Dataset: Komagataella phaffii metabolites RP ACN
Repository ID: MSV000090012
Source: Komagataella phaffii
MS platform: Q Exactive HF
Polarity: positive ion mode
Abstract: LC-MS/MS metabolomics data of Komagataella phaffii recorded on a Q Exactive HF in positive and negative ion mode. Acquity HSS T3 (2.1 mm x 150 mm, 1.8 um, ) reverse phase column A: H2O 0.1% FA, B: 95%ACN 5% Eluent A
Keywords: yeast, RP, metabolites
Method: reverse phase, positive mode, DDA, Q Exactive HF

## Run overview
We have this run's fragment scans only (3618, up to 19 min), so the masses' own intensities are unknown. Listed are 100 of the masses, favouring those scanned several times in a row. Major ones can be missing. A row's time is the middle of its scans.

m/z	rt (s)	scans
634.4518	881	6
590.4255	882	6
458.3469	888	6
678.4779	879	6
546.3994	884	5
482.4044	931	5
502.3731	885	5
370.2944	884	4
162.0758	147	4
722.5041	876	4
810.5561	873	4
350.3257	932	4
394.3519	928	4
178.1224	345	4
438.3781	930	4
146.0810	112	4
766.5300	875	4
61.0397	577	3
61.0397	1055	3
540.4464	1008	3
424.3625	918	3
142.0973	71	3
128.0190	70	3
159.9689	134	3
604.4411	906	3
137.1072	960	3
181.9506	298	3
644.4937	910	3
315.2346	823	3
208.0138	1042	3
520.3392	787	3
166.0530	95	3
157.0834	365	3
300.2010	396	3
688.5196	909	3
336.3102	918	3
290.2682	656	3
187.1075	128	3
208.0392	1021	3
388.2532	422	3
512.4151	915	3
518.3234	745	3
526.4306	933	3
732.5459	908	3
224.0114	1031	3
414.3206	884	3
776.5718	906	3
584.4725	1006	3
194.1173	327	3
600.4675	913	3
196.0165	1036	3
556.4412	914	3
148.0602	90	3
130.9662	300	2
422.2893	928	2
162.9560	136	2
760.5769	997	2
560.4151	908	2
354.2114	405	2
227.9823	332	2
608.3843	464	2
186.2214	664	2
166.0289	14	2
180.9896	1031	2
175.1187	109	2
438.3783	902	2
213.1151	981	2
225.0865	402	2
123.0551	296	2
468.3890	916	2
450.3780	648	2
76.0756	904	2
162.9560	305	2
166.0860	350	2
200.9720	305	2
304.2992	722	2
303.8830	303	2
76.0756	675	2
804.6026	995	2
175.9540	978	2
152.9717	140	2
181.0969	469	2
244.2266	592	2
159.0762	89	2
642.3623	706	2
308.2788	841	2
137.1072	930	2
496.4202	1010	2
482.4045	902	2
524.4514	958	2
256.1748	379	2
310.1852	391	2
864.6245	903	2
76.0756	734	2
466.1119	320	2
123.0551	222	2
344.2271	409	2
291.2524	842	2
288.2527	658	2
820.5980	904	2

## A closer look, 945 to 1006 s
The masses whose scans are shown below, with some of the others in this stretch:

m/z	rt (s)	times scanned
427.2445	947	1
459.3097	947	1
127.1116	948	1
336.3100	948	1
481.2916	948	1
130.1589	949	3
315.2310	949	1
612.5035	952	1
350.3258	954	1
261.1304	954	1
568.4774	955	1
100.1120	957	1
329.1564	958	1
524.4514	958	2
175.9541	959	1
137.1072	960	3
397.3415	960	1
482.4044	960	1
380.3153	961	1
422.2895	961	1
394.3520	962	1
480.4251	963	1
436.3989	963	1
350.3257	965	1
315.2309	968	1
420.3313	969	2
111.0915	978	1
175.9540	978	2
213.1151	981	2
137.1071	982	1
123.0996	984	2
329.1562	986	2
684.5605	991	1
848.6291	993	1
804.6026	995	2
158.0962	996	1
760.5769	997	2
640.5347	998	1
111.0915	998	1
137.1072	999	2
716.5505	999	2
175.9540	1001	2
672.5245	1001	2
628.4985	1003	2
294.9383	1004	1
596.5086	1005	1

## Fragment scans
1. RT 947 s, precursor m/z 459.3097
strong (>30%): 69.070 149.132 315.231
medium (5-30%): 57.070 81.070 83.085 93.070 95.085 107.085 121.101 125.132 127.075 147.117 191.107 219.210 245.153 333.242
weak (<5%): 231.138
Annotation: Composition C28H43O5+; not identified further. Likely class: Prenol lipids.
Peak formulas, by exact mass:
- 57.070 = C4H9+
- 69.070 = C5H9+
- 81.070 = C6H9+
- 83.085 = C6H11+
- 93.070 = C7H9+
- 95.085 = C7H11+
- 107.085 = C8H11+
- 121.101 = C9H13+
- 125.132 = C9H17+
- 127.075 = C7H11O2+
- 147.117 = C11H15+
- 149.132 = C11H17+
- 191.107 = C12H15O2+
- 219.210 = C16H27+
- 231.138 = C15H19O2+
- 245.153 = C16H21O2+
- 315.231 = C21H31O2+ loss of C7H12O3
- 333.242 = C21H33O3+ loss of C7H10O2

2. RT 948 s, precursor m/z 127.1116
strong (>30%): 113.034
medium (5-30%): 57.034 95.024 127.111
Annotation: Fragments with one fitting formula: 57.034 C3H5O+.

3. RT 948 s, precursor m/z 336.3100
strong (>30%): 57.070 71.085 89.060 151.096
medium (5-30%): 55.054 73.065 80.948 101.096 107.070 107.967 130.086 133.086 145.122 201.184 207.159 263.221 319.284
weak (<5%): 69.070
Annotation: Triethylene Glycol Monododecyl Ether, CCCCCCCCCCCCOCCOCCOCCO or a close isomer (C18H38O4, [M+NH4]+). Likely class: Organooxygen compounds.
Structure candidates for C18H38O4 [M+NH4]+, most likely first:
- Triethylene Glycol Monododecyl Ether, CCCCCCCCCCCCOCCOCCOCCO (0.37)
- 2-[2-[2-(10-methylundecoxy)ethoxy]ethoxy]ethanol, CC(C)CCCCCCCCCOCCOCCOCCO (0.03)
- not listed (0.60)
Peak formulas, by exact mass:
- 55.054 = C4H7+
- 57.070 = C4H9+
- 69.070 = C5H9+
- 71.085 = C5H11+
- 73.065 = C4H9O+
- 101.096 = C6H13O+
- 107.070 = C4H11O3+
- 145.122 = C8H17O2+
- 151.096 = C6H15O4+ loss of C12H27N
- 207.159 = C10H23O4+ loss of C8H19N
- 263.221 = C14H31O4+ loss of C4H11N
- 319.284 = C18H39O4+ loss of NH3

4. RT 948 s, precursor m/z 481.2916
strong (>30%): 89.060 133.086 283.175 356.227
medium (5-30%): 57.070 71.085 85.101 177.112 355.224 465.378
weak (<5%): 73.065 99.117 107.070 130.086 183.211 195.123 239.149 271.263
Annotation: Ion C28H42NaO5+, likely [M+Na]+ of C28H42O5; structure open. Another ion of the same compound would help confirm this.
Peak formulas, by exact mass:
- 57.070 = C4H9+
- 71.085 = C5H11+
- 85.101 = C6H13+
- 195.123 = C8H19O5+
- 355.224 = C21H32NaO3+ loss of C7H10O2

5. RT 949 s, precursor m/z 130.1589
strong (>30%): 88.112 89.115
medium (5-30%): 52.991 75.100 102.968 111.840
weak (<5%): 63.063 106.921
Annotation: Composition C8H20N+; not identified further. Much of the strong signal is not assigned to this ion.

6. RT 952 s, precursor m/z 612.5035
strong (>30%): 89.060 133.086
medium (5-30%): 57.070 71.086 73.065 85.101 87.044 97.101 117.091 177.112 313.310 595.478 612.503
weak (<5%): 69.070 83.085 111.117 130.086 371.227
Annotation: [M+NH4]+ of C32H66O9; a weak lead is CCCCCCCCCCCCCCCCOCCOCCOCCOCCOCCOCCOCCOCCO or something close to it. Likely class: Organooxygen compounds.
Peak formulas, by exact mass:
- 57.070 = C4H9+
- 69.070 = C5H9+
- 71.086 = C5H11+
- 73.065 = C4H9O+
- 83.085 = C6H11+
- 85.101 = C6H13+
- 87.044 = C4H7O2+
- 97.101 = C7H13+
- 111.117 = C8H15+
- 117.091 = C6H13O2+
- 313.310 = C20H41O2+
- 371.227 = C16H35O9+
- 595.478 = C32H67O9+ loss of NH3
- 612.503 = C32H70NO9+ (precursor)

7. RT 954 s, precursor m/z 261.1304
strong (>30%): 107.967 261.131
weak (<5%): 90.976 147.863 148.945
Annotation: Composition C10H22NaO6+; not identified further. Another ion of the same compound would help confirm this.

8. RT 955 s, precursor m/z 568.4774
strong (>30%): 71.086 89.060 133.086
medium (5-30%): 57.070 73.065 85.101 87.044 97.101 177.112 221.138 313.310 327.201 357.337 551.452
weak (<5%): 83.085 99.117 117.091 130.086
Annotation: [M+NH4]+ of C30H62O8; a weak lead is CCCCCCCCCCCCCCCCOCCOCCOCCOCCOCCOCCOCCO or something close to it.
Peak formulas, by exact mass:
- 57.070 = C4H9+
- 71.086 = C5H11+
- 73.065 = C4H9O+
- 83.085 = C6H11+
- 85.101 = C6H13+
- 87.044 = C4H7O2+
- 97.101 = C7H13+
- 99.117 = C7H15+
- 117.091 = C6H13O2+
- 327.201 = C14H31O8+
- 551.452 = C30H63O8+ loss of NH3

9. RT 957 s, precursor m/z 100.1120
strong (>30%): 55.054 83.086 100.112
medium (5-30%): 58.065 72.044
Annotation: Composition C6H14N+; not identified further.
Peak formulas, by exact mass:
- 55.054 = C4H7+ loss of C2H7N
- 58.065 = C3H8N+ loss of C3H6
- 83.086 = C6H11+ loss of NH3
- 100.112 = C6H14N+ (precursor)

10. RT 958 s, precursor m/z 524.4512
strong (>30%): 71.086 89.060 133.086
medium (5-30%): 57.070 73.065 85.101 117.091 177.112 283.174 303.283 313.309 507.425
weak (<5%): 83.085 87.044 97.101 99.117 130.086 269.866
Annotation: [M+NH4]+ of C28H58O7; a weak lead is CCCCCCCCCCCCCCCCOCCOCCOCCOCCOCCOCCO or something close to it. Likely class: Organooxygen compounds.
Peak formulas, by exact mass:
- 57.070 = C4H9+
- 71.086 = C5H11+
- 73.065 = C4H9O+
- 83.085 = C6H11+
- 85.101 = C6H13+
- 87.044 = C4H7O2+
- 97.101 = C7H13+
- 99.117 = C7H15+
- 117.091 = C6H13O2+
- 283.174 = C12H27O7+
- 507.425 = C28H59O7+ loss of NH3

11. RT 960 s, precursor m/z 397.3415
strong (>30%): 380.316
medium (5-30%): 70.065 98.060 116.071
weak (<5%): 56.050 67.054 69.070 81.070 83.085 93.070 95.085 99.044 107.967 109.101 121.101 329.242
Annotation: Composition C23H45N2O3+; not identified further.
Peak formulas, by exact mass:
- 69.070 = C5H9+
- 70.065 = C4H8N+
- 95.085 = C7H11+
- 98.060 = C5H8NO+
- 116.071 = C5H10NO2+
- 380.316 = C23H42NO3+ loss of NH3

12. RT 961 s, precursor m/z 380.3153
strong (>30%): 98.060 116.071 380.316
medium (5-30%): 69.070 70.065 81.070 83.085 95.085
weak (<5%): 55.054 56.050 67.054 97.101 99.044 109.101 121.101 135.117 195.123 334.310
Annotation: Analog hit: FA 18:1 amide of gamma-aminobutyric acid | [M+H]+ | delta +12.0000 | +C. (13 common, 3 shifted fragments) Likely C23H41NO3, observed as [M+H]+. The formula is firmer than the structure.
Peak formulas, by exact mass:
- 55.054 = C4H7+
- 67.054 = C5H7+
- 69.070 = C5H9+
- 81.070 = C6H9+
- 83.085 = C6H11+
- 95.085 = C7H11+
- 97.101 = C7H13+
- 98.060 = C5H8NO+
- 99.044 = C5H7O2+
- 109.101 = C8H13+
- 116.071 = C5H10NO2+
- 121.101 = C9H13+
- 135.117 = C10H15+
- 380.316 = C23H42NO3+ (precursor)

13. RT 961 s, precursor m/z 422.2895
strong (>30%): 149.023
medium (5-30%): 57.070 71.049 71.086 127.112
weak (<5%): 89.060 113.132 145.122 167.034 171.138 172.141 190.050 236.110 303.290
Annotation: Ion C24H40NO5+, likely [M+NH4]+ of C24H36O5; structure open. Likely class: Benzene and substituted derivatives.
Peak formulas, by exact mass:
- 57.070 = C4H9+
- 71.049 = C4H7O+
- 71.086 = C5H11+
- 113.132 = C8H17+
- 127.112 = C8H15O+
- 149.023 = C8H5O3+

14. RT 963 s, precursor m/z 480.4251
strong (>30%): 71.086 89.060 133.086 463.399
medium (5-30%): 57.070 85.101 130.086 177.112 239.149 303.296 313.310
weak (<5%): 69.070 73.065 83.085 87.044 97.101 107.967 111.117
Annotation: Ion C26H58NO6+, likely [M+NH4]+ of C26H54O6; structure open. Likely class: Organooxygen compounds.
Structure candidates for C26H54O6 [M+NH4]+, most likely first:
- 2-[2-[2-[2-(2-hexadecoxyethoxy)ethoxy]ethoxy]ethoxy]ethanol, CCCCCCCCCCCCCCCCOCCOCCOCCOCCOCCO (0.48)
- not listed (0.52)
Peak formulas, by exact mass:
- 57.070 = C4H9+
- 71.086 = C5H11+
- 73.065 = C4H9O+
- 83.085 = C6H11+
- 85.101 = C6H13+
- 87.044 = C4H7O2+
- 97.101 = C7H13+
- 239.149 = C10H23O6+
- 463.399 = C26H55O6+ loss of NH3

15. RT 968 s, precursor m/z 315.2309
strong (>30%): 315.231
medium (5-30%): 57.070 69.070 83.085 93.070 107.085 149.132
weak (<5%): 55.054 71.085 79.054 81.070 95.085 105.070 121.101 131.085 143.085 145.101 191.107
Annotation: Composition C21H31O2+; not identified further.
Peak formulas, by exact mass:
- 55.054 = C4H7+
- 57.070 = C4H9+
- 69.070 = C5H9+
- 71.085 = C5H11+
- 79.054 = C6H7+
- 81.070 = C6H9+
- 83.085 = C6H11+
- 93.070 = C7H9+
- 95.085 = C7H11+
- 105.070 = C8H9+
- 107.085 = C8H11+
- 121.101 = C9H13+ loss of C12H18O2
- 131.085 = C10H11+ loss of C11H20O2
- 143.085 = C11H11+ loss of C10H20O2
- 145.101 = C11H13+ loss of C10H18O2
- 149.132 = C11H17+ loss of C10H14O2
- 191.107 = C12H15O2+ loss of C9H16
- 315.231 = C21H31O2+ (precursor)

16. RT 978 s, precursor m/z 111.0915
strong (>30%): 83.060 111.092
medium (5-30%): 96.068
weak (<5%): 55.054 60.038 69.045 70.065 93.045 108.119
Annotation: Composition C6H11N2+; not identified further. Likely class: Azoles.
Peak formulas, by exact mass:
- 55.054 = C4H7+ loss of C2H4N2
- 70.065 = C4H8N+ loss of C2H3N
- 83.060 = C4H7N2+ loss of C2H4
- 111.092 = C6H11N2+ (precursor)

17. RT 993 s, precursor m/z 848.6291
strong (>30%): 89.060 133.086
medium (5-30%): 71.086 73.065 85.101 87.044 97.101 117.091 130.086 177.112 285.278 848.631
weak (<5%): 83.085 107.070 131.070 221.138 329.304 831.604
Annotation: Ion C42H90NO15+, likely [M+NH4]+ of C42H86O15; structure open. Likely class: Organooxygen compounds.
Peak formulas, by exact mass:
- 71.086 = C5H11+
- 73.065 = C4H9O+
- 85.101 = C6H13+
- 87.044 = C4H7O2+
- 89.060 = C4H9O2+
- 97.101 = C7H13+
- 117.091 = C6H13O2+
- 131.070 = C6H11O3+
- 133.086 = C6H13O3+
- 177.112 = C8H17O4+
- 221.138 = C10H21O5+
- 285.278 = C18H37O2+
- 329.304 = C20H41O3+
- 848.631 = C42H90NO15+ (precursor)

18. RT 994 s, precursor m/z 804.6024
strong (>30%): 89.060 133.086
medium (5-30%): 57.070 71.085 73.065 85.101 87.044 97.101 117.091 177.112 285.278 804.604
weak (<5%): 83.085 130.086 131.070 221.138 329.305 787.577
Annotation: Ion C40H86NO14+, likely [M+NH4]+ of C40H82O14; structure open. Likely class: Organooxygen compounds.
Structure candidates for C40H82O14 [M+NH4]+, most likely first:
- CCCCCCCCCCCCCCOCCOCCOCCOCCOCCOCCOCCOCCOCCOCCOCCOCCOCCO (0.49)
- not listed (0.51)
Peak formulas, by exact mass:
- 57.070 = C4H9+
- 71.085 = C5H11+
- 73.065 = C4H9O+
- 85.101 = C6H13+
- 87.044 = C4H7O2+
- 89.060 = C4H9O2+
- 97.101 = C7H13+
- 117.091 = C6H13O2+
- 133.086 = C6H13O3+
- 177.112 = C8H17O4+
- 221.138 = C10H21O5+
- 285.278 = C18H37O2+
- 329.305 = C20H41O3+
- 804.604 = C40H86NO14+ (precursor)

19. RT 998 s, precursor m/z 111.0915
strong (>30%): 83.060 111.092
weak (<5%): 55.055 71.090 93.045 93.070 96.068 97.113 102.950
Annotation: Composition C6H11N2+; not identified further. Likely class: Azoles.
Peak formulas, by exact mass:
- 83.060 = C4H7N2+ loss of C2H4
- 111.092 = C6H11N2+ (precursor)

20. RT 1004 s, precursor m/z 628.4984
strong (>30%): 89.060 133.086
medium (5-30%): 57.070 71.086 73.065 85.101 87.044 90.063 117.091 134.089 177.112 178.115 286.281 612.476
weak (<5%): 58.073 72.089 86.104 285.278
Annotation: Level 3: related to the [M+NH4]+ ion of Polidocanol, CCCCCCCCCCCCOCCOCCOCCOCCOCCOCCOCCOCCOCCO, with +C2H4 (+28.0313 Da). 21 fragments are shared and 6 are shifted. Ion C32H70NO10+, neutral C32H66O10. Probably C2H4 more (chain two carbons longer, or two methyls); the site is not known. The formula is firmer than the structure.
Peak formulas, by exact mass:
- 57.070 = C4H9+
- 71.086 = C5H11+
- 73.065 = C4H9O+
- 85.101 = C6H13+
- 87.044 = C4H7O2+
- 89.060 = C4H9O2+
- 117.091 = C6H13O2+
- 133.086 = C6H13O3+
- 177.112 = C8H17O4+
- 285.278 = C18H37O2+

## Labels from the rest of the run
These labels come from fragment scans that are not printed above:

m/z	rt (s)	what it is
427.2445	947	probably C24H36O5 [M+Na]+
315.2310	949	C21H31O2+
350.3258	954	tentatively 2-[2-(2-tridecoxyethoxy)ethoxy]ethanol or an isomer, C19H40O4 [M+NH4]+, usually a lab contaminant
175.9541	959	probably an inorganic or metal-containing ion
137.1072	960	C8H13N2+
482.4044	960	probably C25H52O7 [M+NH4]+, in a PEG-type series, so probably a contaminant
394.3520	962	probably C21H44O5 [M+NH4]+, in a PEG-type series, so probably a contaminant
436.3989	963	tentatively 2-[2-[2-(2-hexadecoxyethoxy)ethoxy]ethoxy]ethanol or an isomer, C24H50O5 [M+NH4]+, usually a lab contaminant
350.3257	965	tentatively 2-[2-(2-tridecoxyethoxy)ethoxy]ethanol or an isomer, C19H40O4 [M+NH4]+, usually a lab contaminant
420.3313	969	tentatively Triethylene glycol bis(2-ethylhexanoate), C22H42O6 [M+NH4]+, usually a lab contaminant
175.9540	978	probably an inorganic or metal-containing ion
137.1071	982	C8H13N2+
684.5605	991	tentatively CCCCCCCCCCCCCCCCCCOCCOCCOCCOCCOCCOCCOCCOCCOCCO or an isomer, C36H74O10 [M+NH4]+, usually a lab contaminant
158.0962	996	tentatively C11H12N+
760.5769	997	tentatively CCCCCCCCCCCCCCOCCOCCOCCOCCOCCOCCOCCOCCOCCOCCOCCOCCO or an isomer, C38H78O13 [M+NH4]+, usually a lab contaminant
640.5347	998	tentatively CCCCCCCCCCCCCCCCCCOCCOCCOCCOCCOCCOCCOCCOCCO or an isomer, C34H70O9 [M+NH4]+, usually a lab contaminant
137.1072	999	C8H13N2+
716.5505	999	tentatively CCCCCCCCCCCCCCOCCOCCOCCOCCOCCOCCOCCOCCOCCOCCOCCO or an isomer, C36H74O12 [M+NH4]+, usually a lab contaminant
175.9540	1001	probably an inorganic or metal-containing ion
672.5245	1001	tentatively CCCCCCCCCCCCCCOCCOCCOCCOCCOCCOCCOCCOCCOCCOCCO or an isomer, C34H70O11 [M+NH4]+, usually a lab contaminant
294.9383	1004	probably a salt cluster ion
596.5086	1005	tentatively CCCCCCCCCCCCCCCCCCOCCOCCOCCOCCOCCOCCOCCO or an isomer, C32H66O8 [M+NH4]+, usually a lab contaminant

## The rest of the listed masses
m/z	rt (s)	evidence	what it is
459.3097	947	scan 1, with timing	probably [M+H]+ of the molecule that gives 481.2916 (C28H42O5)
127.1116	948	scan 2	unknown
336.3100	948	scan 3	Triethylene Glycol Monododecyl Ether or an isomer, C18H38O4 [M+NH4]+, usually a lab contaminant
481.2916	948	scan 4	probably C28H42O5 [M+Na]+
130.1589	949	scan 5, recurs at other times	probably C8H20N+ (the spectrum may be mixed) (perhaps background, or a peak's tail)
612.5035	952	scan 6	tentatively CCCCCCCCCCCCCCCCOCCOCCOCCOCCOCCOCCOCCOCCO or an isomer, C32H66O9 [M+NH4]+, usually a lab contaminant
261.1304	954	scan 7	probably C10H22NaO6+
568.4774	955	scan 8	tentatively CCCCCCCCCCCCCCCCOCCOCCOCCOCCOCCOCCOCCO or an isomer, C30H62O8 [M+NH4]+, usually a lab contaminant
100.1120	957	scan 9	C6H14N+
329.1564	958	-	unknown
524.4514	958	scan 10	tentatively CCCCCCCCCCCCCCCCOCCOCCOCCOCCOCCOCCO or an isomer, C28H58O7 [M+NH4]+, usually a lab contaminant
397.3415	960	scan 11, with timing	probably [M+NH4]+ of the molecule that gives 380.3153 (C23H41NO3)
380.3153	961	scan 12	probably C23H41NO3 [M+H]+
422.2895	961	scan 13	probably C24H36O5 [M+NH4]+
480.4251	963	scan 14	probably C26H54O6 [M+NH4]+, in a PEG-type series, so probably a contaminant
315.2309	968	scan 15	C21H31O2+
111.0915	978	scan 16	C6H11N2+
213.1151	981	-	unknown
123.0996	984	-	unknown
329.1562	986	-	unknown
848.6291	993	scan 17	probably C42H86O15 [M+NH4]+, in a PEG-type series, so probably a contaminant
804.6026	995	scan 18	probably C40H82O14 [M+NH4]+, in a PEG-type series, so probably a contaminant
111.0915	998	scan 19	C6H11N2+
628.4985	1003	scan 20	probably C32H66O10 [M+NH4]+, in a PEG-type series, so probably a contaminant

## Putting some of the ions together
- At 948 s, 2 masses probably come from one molecule, C28H42O5: 481.2916 [M+Na]+ and 459.3097 [M+H]+.
- At 961 s, 2 masses probably come from one molecule, C23H41NO3: 380.3153 [M+H]+ and 397.3415 [M+NH4]+.